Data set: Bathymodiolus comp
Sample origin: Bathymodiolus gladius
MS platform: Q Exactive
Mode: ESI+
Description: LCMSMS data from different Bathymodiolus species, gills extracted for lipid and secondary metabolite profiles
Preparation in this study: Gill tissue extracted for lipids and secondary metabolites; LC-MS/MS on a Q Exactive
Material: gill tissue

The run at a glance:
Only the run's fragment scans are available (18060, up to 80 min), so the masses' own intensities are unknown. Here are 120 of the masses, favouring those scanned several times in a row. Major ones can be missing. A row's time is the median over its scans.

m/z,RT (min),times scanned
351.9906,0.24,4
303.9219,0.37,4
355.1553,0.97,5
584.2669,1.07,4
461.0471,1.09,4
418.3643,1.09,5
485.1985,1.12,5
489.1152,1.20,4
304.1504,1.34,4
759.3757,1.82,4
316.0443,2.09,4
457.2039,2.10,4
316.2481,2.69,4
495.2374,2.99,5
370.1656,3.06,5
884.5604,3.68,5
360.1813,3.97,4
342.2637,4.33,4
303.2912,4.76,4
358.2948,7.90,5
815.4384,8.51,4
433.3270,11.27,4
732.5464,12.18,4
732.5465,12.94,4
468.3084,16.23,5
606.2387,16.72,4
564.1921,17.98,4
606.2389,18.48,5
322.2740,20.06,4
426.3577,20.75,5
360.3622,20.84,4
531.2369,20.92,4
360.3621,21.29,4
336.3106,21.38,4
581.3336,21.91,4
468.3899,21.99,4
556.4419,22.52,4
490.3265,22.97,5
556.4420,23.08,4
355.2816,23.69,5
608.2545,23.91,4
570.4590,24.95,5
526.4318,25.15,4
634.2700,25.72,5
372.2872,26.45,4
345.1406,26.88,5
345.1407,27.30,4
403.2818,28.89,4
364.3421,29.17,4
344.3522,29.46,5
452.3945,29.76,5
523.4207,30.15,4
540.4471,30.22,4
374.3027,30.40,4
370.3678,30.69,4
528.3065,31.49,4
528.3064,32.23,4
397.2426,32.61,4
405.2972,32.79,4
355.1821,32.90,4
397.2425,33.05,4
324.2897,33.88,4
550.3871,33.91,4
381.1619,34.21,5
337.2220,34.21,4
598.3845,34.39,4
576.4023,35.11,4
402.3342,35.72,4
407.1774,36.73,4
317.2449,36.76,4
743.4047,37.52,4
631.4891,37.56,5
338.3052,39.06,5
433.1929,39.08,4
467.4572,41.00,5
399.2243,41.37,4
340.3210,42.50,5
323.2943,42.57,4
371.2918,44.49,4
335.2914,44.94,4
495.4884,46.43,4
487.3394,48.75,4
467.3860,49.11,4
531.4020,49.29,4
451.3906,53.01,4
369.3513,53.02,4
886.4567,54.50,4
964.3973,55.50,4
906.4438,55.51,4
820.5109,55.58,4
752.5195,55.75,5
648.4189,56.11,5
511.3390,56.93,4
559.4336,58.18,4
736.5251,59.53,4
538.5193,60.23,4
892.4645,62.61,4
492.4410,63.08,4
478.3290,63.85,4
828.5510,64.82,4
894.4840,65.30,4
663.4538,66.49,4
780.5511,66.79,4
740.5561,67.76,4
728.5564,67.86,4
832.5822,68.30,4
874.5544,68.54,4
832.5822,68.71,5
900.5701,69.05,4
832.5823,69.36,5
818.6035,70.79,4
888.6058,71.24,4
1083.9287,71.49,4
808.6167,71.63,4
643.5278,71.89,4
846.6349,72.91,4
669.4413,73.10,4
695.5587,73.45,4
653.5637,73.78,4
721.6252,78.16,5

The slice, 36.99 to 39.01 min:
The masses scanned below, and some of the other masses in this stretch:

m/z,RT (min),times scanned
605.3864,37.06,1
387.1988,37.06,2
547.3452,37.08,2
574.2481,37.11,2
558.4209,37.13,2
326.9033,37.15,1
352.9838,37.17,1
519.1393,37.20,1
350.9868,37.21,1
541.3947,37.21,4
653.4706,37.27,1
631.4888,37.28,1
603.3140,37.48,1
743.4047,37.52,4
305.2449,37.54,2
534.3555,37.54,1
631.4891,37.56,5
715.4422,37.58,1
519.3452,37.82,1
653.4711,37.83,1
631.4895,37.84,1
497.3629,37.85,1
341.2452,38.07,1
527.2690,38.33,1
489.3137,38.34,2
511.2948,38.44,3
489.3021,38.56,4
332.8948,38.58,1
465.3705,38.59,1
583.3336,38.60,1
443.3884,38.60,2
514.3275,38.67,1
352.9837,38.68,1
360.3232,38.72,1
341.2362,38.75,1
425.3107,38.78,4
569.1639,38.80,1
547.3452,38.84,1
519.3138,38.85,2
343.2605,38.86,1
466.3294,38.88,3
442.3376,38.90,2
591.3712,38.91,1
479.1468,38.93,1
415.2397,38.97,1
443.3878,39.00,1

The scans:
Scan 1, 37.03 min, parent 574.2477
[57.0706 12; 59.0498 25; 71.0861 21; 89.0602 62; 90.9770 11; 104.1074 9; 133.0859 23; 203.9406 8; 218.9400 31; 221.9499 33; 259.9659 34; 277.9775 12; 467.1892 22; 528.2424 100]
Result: Best ion formula, uncertain: C22H36N7O11+. The call may need more than this one scan. (p = 0.52).
Annotated peaks: m/z 528.2424 C21H34N7O9+ (loss of CH2O2); m/z 467.1892 C19H27N6O8+; m/z 133.0859 C6H13O3+; m/z 104.1074 C5H14NO+; m/z 89.0602 C4H9O2+; m/z 71.0861 C5H11+; m/z 59.0498 C3H7O+; m/z 57.0706 C4H9+

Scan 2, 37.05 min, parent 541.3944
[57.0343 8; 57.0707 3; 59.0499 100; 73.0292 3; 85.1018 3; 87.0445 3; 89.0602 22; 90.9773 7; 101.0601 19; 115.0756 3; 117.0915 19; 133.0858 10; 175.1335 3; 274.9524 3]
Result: [M+H]+ of C27H56O10; best candidate, uncertain: PPG (9), CC(O)COC(C)COC(C)COC(C)COC(C)COC(C)COC(C)COC(C)COC(C)CO. (p = 0.62).
Possible structures for C27H56O10 [M+H]+ (probability): PPG (9), CC(O)COC(C)COC(C)COC(C)COC(C)COC(C)COC(C)COC(C)COC(C)CO: 0.62; none of these: 0.38
Annotated peaks: m/z 133.0858 C6H13O3+; m/z 117.0915 C6H13O2+; m/z 101.0601 C5H9O2+; m/z 89.0602 C4H9O2+; m/z 59.0499 C3H7O+; m/z 57.0343 C3H5O+

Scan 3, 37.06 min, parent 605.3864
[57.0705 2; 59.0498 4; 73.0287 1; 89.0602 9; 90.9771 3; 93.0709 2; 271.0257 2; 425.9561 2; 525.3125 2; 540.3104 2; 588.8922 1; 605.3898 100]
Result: Low-mass fragments fit 89.0602 C4H9O2+, 73.0287 C3H5O2+, 59.0498 C3H7O+, 57.0705 C4H9+. Commonly read as 89.0602 (polyethylene glycol unit), though other structures fit. Formula: undetermined. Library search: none.

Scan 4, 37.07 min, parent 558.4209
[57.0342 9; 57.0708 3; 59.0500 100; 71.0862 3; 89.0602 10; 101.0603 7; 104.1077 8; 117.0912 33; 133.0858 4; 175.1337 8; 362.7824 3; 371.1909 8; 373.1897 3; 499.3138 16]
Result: Likely PPG (9), CC(O)COC(C)COC(C)COC(C)COC(C)COC(C)COC(C)COC(C)COC(C)CO (C27H56O10, [M+NH4]+). (p = 0.87).
Possible structures for C27H56O10 [M+NH4]+ (probability): PPG (9), CC(O)COC(C)COC(C)COC(C)COC(C)COC(C)COC(C)COC(C)COC(C)CO: 0.87; none of these: 0.13
Annotated peaks: m/z 175.1337 C9H19O3+; m/z 133.0858 C6H13O3+; m/z 117.0912 C6H13O2+; m/z 101.0603 C5H9O2+; m/z 89.0602 C4H9O2+ (*COC(C)CO); m/z 59.0500 C3H7O+; m/z 57.0342 C3H5O+

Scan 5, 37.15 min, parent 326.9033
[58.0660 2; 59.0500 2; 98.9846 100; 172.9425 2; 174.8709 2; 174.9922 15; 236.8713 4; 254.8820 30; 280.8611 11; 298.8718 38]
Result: Reads as inorganic or metal-containing ion. (p = 0.80)

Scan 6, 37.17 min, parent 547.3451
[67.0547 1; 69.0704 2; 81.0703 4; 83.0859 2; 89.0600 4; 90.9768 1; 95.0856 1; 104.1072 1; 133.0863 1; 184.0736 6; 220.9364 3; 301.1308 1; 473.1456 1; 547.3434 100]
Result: Low-mass fragments fit 133.0863 C6H13O3+, 104.1072 C5H14NO+, 95.0856 C7H11+, 89.0600 C4H9O2+, 83.0859 C6H11+, 81.0703 C6H9+, 69.0704 C5H9+, 67.0547 C5H7+. Commonly read as 133.0863 (polyethylene glycol unit), 104.1072 (choline), 89.0600 (polyethylene glycol unit), though other structures fit. Formula: undetermined. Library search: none.

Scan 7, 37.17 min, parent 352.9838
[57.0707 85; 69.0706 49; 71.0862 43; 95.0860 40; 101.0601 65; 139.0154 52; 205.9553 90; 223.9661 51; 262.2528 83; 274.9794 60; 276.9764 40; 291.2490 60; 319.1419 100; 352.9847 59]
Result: Low-mass fragments fit 101.0601 C5H9O2+, 95.0860 C7H11+, 71.0862 C5H11+, 69.0706 C5H9+. Formula: undetermined. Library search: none.

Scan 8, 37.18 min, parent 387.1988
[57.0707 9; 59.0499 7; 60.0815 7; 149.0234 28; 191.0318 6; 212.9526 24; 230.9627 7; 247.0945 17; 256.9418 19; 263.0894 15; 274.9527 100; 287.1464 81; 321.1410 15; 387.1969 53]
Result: Low-mass fragments fit 149.0234 C8H5O3+. Commonly read as 149.0234 (phthalate), though other structures fit. Formula: undetermined. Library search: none.

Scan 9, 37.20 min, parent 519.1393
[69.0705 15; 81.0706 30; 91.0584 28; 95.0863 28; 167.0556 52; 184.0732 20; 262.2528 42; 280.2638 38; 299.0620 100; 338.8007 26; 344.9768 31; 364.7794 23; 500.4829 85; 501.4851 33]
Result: Reads as metal adduct ion. (p = 0.80)

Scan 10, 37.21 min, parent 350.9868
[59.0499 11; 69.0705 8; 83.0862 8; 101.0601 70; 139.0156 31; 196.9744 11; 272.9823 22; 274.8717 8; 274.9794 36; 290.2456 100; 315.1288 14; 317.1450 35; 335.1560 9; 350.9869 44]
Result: Best ion formula, uncertain: C9H18Cl3NaO4P+. The selected precursor is its M+2 isotope peak.

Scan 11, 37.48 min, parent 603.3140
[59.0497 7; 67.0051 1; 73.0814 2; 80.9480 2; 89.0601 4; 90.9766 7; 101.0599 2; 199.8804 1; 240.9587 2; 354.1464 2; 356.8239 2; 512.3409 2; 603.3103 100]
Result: Low-mass fragments fit 101.0599 C5H9O2+, 89.0601 C4H9O2+, 59.0497 C3H7O+. Commonly read as 89.0601 (polyethylene glycol unit), though other structures fit. Formula: undetermined. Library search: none.

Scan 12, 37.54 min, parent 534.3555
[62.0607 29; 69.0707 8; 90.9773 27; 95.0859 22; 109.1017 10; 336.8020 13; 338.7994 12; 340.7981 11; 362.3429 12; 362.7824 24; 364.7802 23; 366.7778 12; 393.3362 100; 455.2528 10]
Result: LPE 22:2, C27H52NO7P, [M+H]+; lysophosphatidylethanolamine by its class-specific fragments.
Annotated peaks: m/z 362.3429 C24H44NO+; m/z 109.1017 C8H13+; m/z 95.0859 C7H11+; m/z 69.0707 C5H9+; m/z 62.0607 C2H8NO+

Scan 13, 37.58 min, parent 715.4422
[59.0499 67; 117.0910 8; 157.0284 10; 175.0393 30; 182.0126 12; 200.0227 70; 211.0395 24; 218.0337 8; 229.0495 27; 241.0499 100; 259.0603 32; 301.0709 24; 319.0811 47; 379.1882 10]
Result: Best ion formula, uncertain: C41H63O10+. (p = 0.59).
Annotated peaks: m/z 301.0709 C16H13O6+; m/z 259.0603 C14H11O5+; m/z 241.0499 C14H9O4+; m/z 229.0495 C13H9O4+; m/z 211.0395 C13H7O3+; m/z 175.0393 C10H7O3+; m/z 117.0910 C6H13O2+; m/z 59.0499 C3H7O+

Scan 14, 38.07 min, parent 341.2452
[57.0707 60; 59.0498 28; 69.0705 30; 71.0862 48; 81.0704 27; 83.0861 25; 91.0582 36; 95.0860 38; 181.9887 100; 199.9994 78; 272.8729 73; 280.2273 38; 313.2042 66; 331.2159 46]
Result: Low-mass fragments fit 95.0860 C7H11+, 83.0861 C6H11+, 81.0704 C6H9+, 71.0862 C5H11+, 69.0705 C5H9+. Formula: undetermined. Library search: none.

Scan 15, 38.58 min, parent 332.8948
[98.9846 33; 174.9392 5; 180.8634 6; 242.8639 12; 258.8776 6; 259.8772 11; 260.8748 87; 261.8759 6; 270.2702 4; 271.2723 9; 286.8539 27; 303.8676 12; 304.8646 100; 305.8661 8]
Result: Reads as inorganic or metal-containing ion. (p = 0.80)

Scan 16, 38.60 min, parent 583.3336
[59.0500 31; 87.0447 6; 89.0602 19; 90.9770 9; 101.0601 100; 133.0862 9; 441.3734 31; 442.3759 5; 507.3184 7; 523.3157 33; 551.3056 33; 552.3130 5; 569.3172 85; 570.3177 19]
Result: Low-mass fragments fit 133.0862 C6H13O3+, 101.0601 C5H9O2+, 89.0602 C4H9O2+, 87.0447 C4H7O2+. Commonly read as 89.0602 (polyethylene glycol unit), though other structures fit. Formula: undetermined. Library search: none.

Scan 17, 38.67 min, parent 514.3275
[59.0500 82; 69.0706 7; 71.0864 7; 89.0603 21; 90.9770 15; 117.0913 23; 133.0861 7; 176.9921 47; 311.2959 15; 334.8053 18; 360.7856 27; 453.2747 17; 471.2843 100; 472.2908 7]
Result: Ion formula C25H50NNaO6P+; adduct and structure open. (p = 0.95).
Annotated peaks: m/z 453.2747 C23H43NaO5P+ (loss of C2H7NO); m/z 311.2959 C20H39O2+; m/z 176.9921 C3H7NaO5P+; m/z 117.0913 C6H13O2+; m/z 71.0864 C5H11+; m/z 69.0706 C5H9+; m/z 59.0500 C3H7O+

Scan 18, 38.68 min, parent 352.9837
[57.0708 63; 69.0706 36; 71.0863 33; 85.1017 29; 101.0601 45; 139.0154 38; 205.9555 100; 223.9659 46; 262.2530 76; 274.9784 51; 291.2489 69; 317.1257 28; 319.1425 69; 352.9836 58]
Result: Low-mass fragments fit 101.0601 C5H9O2+, 85.1017 C6H13+. Formula: undetermined. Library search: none.

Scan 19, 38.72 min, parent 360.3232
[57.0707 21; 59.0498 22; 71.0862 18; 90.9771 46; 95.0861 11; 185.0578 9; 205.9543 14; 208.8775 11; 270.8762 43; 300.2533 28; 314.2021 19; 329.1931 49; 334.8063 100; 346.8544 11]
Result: Best ion formula, uncertain: C22H43NNaO+. Another ion of the same compound would help confirm this.

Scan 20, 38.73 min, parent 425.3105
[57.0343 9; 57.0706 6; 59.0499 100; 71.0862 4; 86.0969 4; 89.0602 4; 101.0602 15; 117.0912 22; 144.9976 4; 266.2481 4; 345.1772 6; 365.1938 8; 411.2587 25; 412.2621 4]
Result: Likely PPG (7), CC(O)COC(C)COC(C)COC(C)COC(C)COC(C)COC(C)CO or a close isomer (C21H44O8, [M+H]+). (p = 0.85).
Possible structures for C21H44O8 [M+H]+ (probability): PPG (7), CC(O)COC(C)COC(C)COC(C)COC(C)COC(C)COC(C)CO: 0.33; CC(O)COCC(C)OCC(C)OCC(C)OCC(C)OCC(C)OCC(C)O: 0.06; none of these: 0.61
Annotated peaks: m/z 117.0912 C6H13O2+; m/z 101.0602 C5H9O2+; m/z 89.0602 C4H9O2+; m/z 71.0862 C5H11+; m/z 59.0499 C3H7O+; m/z 57.0706 C4H9+; m/z 57.0343 C3H5O+

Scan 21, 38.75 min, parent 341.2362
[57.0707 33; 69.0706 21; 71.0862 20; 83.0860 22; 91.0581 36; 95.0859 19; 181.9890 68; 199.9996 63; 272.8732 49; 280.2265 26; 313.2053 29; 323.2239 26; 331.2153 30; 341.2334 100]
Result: Losses from the precursor: C2H4 to 313.2053. Low-mass fragments fit 95.0859 C7H11+, 83.0860 C6H11+, 71.0862 C5H11+. Formula: undetermined. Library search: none.

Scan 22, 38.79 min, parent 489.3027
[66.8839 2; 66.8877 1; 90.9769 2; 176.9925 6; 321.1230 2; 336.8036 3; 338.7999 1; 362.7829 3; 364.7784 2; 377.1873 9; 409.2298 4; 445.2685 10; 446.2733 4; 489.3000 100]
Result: Formula: undetermined. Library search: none.

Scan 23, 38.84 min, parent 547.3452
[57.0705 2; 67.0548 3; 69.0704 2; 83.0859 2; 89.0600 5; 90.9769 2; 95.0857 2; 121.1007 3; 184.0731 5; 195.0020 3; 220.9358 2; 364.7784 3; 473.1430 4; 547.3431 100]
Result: Low-mass fragments fit 95.0857 C7H11+, 89.0600 C4H9O2+, 83.0859 C6H11+, 69.0704 C5H9+, 67.0548 C5H7+, 57.0705 C4H9+. Commonly read as 89.0600 (polyethylene glycol unit), though other structures fit. Formula: undetermined. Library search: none.

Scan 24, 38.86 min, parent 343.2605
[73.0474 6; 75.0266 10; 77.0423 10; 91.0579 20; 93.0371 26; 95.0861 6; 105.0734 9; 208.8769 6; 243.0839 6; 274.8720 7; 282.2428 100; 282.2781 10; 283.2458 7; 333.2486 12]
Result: Ion formula C21H36NaO2+; adduct and structure open. Another ion of the same compound would help confirm this. Much of the strong signal is not assigned to this ion.

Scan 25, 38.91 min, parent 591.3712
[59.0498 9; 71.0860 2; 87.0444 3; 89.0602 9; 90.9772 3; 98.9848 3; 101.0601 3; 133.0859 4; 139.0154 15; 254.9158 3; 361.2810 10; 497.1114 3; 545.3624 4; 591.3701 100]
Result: Low-mass fragments fit 133.0859 C6H13O3+, 101.0601 C5H9O2+, 89.0602 C4H9O2+, 87.0444 C4H7O2+, 71.0860 C5H11+. Commonly read as 133.0859 (polyethylene glycol unit), 89.0602 (polyethylene glycol unit), though other structures fit. Formula: undetermined. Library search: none.

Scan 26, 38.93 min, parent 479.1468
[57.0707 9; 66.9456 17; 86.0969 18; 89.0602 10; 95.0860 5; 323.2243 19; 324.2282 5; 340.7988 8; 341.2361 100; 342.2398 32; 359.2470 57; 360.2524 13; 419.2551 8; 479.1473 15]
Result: Low-mass fragments fit 89.0602 C4H9O2+, 86.0969 C5H12N+. Commonly read as 86.0969 (leucine or isoleucine immonium), though other structures fit. Formula: undetermined. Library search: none.

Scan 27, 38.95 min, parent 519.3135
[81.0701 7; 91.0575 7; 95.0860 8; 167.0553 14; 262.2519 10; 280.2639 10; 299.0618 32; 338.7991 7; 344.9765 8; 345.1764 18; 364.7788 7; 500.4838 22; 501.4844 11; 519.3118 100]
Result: Reads as siloxane background ion. This scan alone may not settle the call. (p = 0.93)

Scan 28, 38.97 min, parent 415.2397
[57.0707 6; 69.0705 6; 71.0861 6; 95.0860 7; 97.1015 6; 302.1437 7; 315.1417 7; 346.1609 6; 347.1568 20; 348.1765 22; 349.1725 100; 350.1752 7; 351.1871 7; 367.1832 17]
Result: Low-mass fragments fit 97.1015 C7H13+, 95.0860 C7H11+, 71.0861 C5H11+, 69.0705 C5H9+. Formula: undetermined. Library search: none.

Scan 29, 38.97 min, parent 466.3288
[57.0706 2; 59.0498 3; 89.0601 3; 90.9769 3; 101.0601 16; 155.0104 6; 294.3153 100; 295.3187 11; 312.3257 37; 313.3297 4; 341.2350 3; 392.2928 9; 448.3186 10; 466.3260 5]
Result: Ion formula C23H49NO6P+; adduct and structure open.

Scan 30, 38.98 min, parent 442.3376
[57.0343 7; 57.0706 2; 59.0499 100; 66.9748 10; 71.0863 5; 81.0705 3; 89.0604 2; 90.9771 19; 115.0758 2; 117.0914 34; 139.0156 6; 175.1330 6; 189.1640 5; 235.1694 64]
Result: Likely PPG (7), CC(O)COC(C)COC(C)COC(C)COC(C)COC(C)COC(C)CO or a close isomer (C21H44O8, [M+NH4]+). (p = 0.89).
Possible structures for C21H44O8 [M+NH4]+ (probability): PPG (7), CC(O)COC(C)COC(C)COC(C)COC(C)COC(C)COC(C)CO: 0.32; CC(O)COCC(C)OCC(C)OCC(C)OCC(C)OCC(C)OCC(C)O: 0.06; none of these: 0.62
Annotated peaks: m/z 235.1694 C15H23O2+; m/z 189.1640 C14H21+; m/z 175.1330 C9H19O3+; m/z 117.0914 C6H13O2+; m/z 71.0863 C5H11+; m/z 59.0499 C3H7O+; m/z 57.0343 C3H5O+

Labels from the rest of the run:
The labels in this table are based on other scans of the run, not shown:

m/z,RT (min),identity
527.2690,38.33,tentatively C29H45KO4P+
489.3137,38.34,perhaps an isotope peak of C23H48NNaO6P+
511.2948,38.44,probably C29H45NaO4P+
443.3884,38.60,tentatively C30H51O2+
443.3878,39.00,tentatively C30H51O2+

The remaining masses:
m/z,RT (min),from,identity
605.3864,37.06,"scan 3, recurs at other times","unknown (perhaps background, or a peak's tail)"
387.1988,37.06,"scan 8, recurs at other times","unknown (perhaps background, or a peak's tail)"
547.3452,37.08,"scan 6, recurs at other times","unknown (perhaps background, or a peak's tail)"
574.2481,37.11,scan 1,tentatively C22H36N7O11+
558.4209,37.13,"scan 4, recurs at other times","likely PPG (9), C27H56O10 [M+NH4]+, usually a lab contaminant (perhaps background, or a peak's tail)"
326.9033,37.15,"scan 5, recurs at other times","probably an inorganic or metal-containing ion (perhaps background, or a peak's tail)"
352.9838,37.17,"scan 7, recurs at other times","unknown (perhaps background, or a peak's tail)"
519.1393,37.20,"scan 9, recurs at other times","probably a metal adduct ion (perhaps background, or a peak's tail)"
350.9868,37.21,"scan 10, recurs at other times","perhaps an isotope peak of C9H18Cl3NaO4P+ (perhaps background, or a peak's tail)"
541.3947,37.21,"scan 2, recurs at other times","tentatively PPG (9), C27H56O10 [M+H]+, usually a lab contaminant (perhaps background, or a peak's tail)"
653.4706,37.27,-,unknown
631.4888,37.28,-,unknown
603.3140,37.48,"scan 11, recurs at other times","unknown (perhaps background, or a peak's tail)"
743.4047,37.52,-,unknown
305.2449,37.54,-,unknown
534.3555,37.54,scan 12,"LPE 22:2, C27H52NO7P [M+H]+"
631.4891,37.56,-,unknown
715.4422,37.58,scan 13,tentatively C41H63O10+
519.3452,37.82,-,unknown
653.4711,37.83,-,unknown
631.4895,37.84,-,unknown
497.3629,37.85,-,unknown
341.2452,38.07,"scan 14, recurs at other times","unknown (perhaps background, or a peak's tail)"
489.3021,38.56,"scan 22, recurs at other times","unknown (perhaps background, or a peak's tail)"
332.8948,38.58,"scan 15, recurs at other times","probably an inorganic or metal-containing ion (perhaps background, or a peak's tail)"
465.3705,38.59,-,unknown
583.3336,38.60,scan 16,unknown
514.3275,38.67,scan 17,C25H50NNaO6P+
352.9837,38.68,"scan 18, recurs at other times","unknown (perhaps background, or a peak's tail)"
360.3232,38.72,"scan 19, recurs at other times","tentatively C22H43NNaO+ (perhaps background, or a peak's tail)"
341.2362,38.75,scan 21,unknown
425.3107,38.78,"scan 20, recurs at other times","likely PPG (7) or an isomer, C21H44O8 [M+H]+, usually a lab contaminant (perhaps background, or a peak's tail)"
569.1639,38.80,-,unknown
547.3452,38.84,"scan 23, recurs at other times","unknown (perhaps background, or a peak's tail)"
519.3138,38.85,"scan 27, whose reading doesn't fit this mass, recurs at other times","unknown (perhaps background, or a peak's tail)"
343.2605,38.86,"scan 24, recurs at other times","probably C21H36NaO2+ (the spectrum may be mixed) (perhaps background, or a peak's tail)"
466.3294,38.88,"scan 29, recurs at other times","probably C23H49NO6P+ (perhaps background, or a peak's tail)"
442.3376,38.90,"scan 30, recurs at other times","likely PPG (7) or an isomer, C21H44O8 [M+NH4]+, usually a lab contaminant (perhaps background, or a peak's tail)"
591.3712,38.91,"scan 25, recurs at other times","unknown (perhaps background, or a peak's tail)"
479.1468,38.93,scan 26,unknown
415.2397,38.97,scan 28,unknown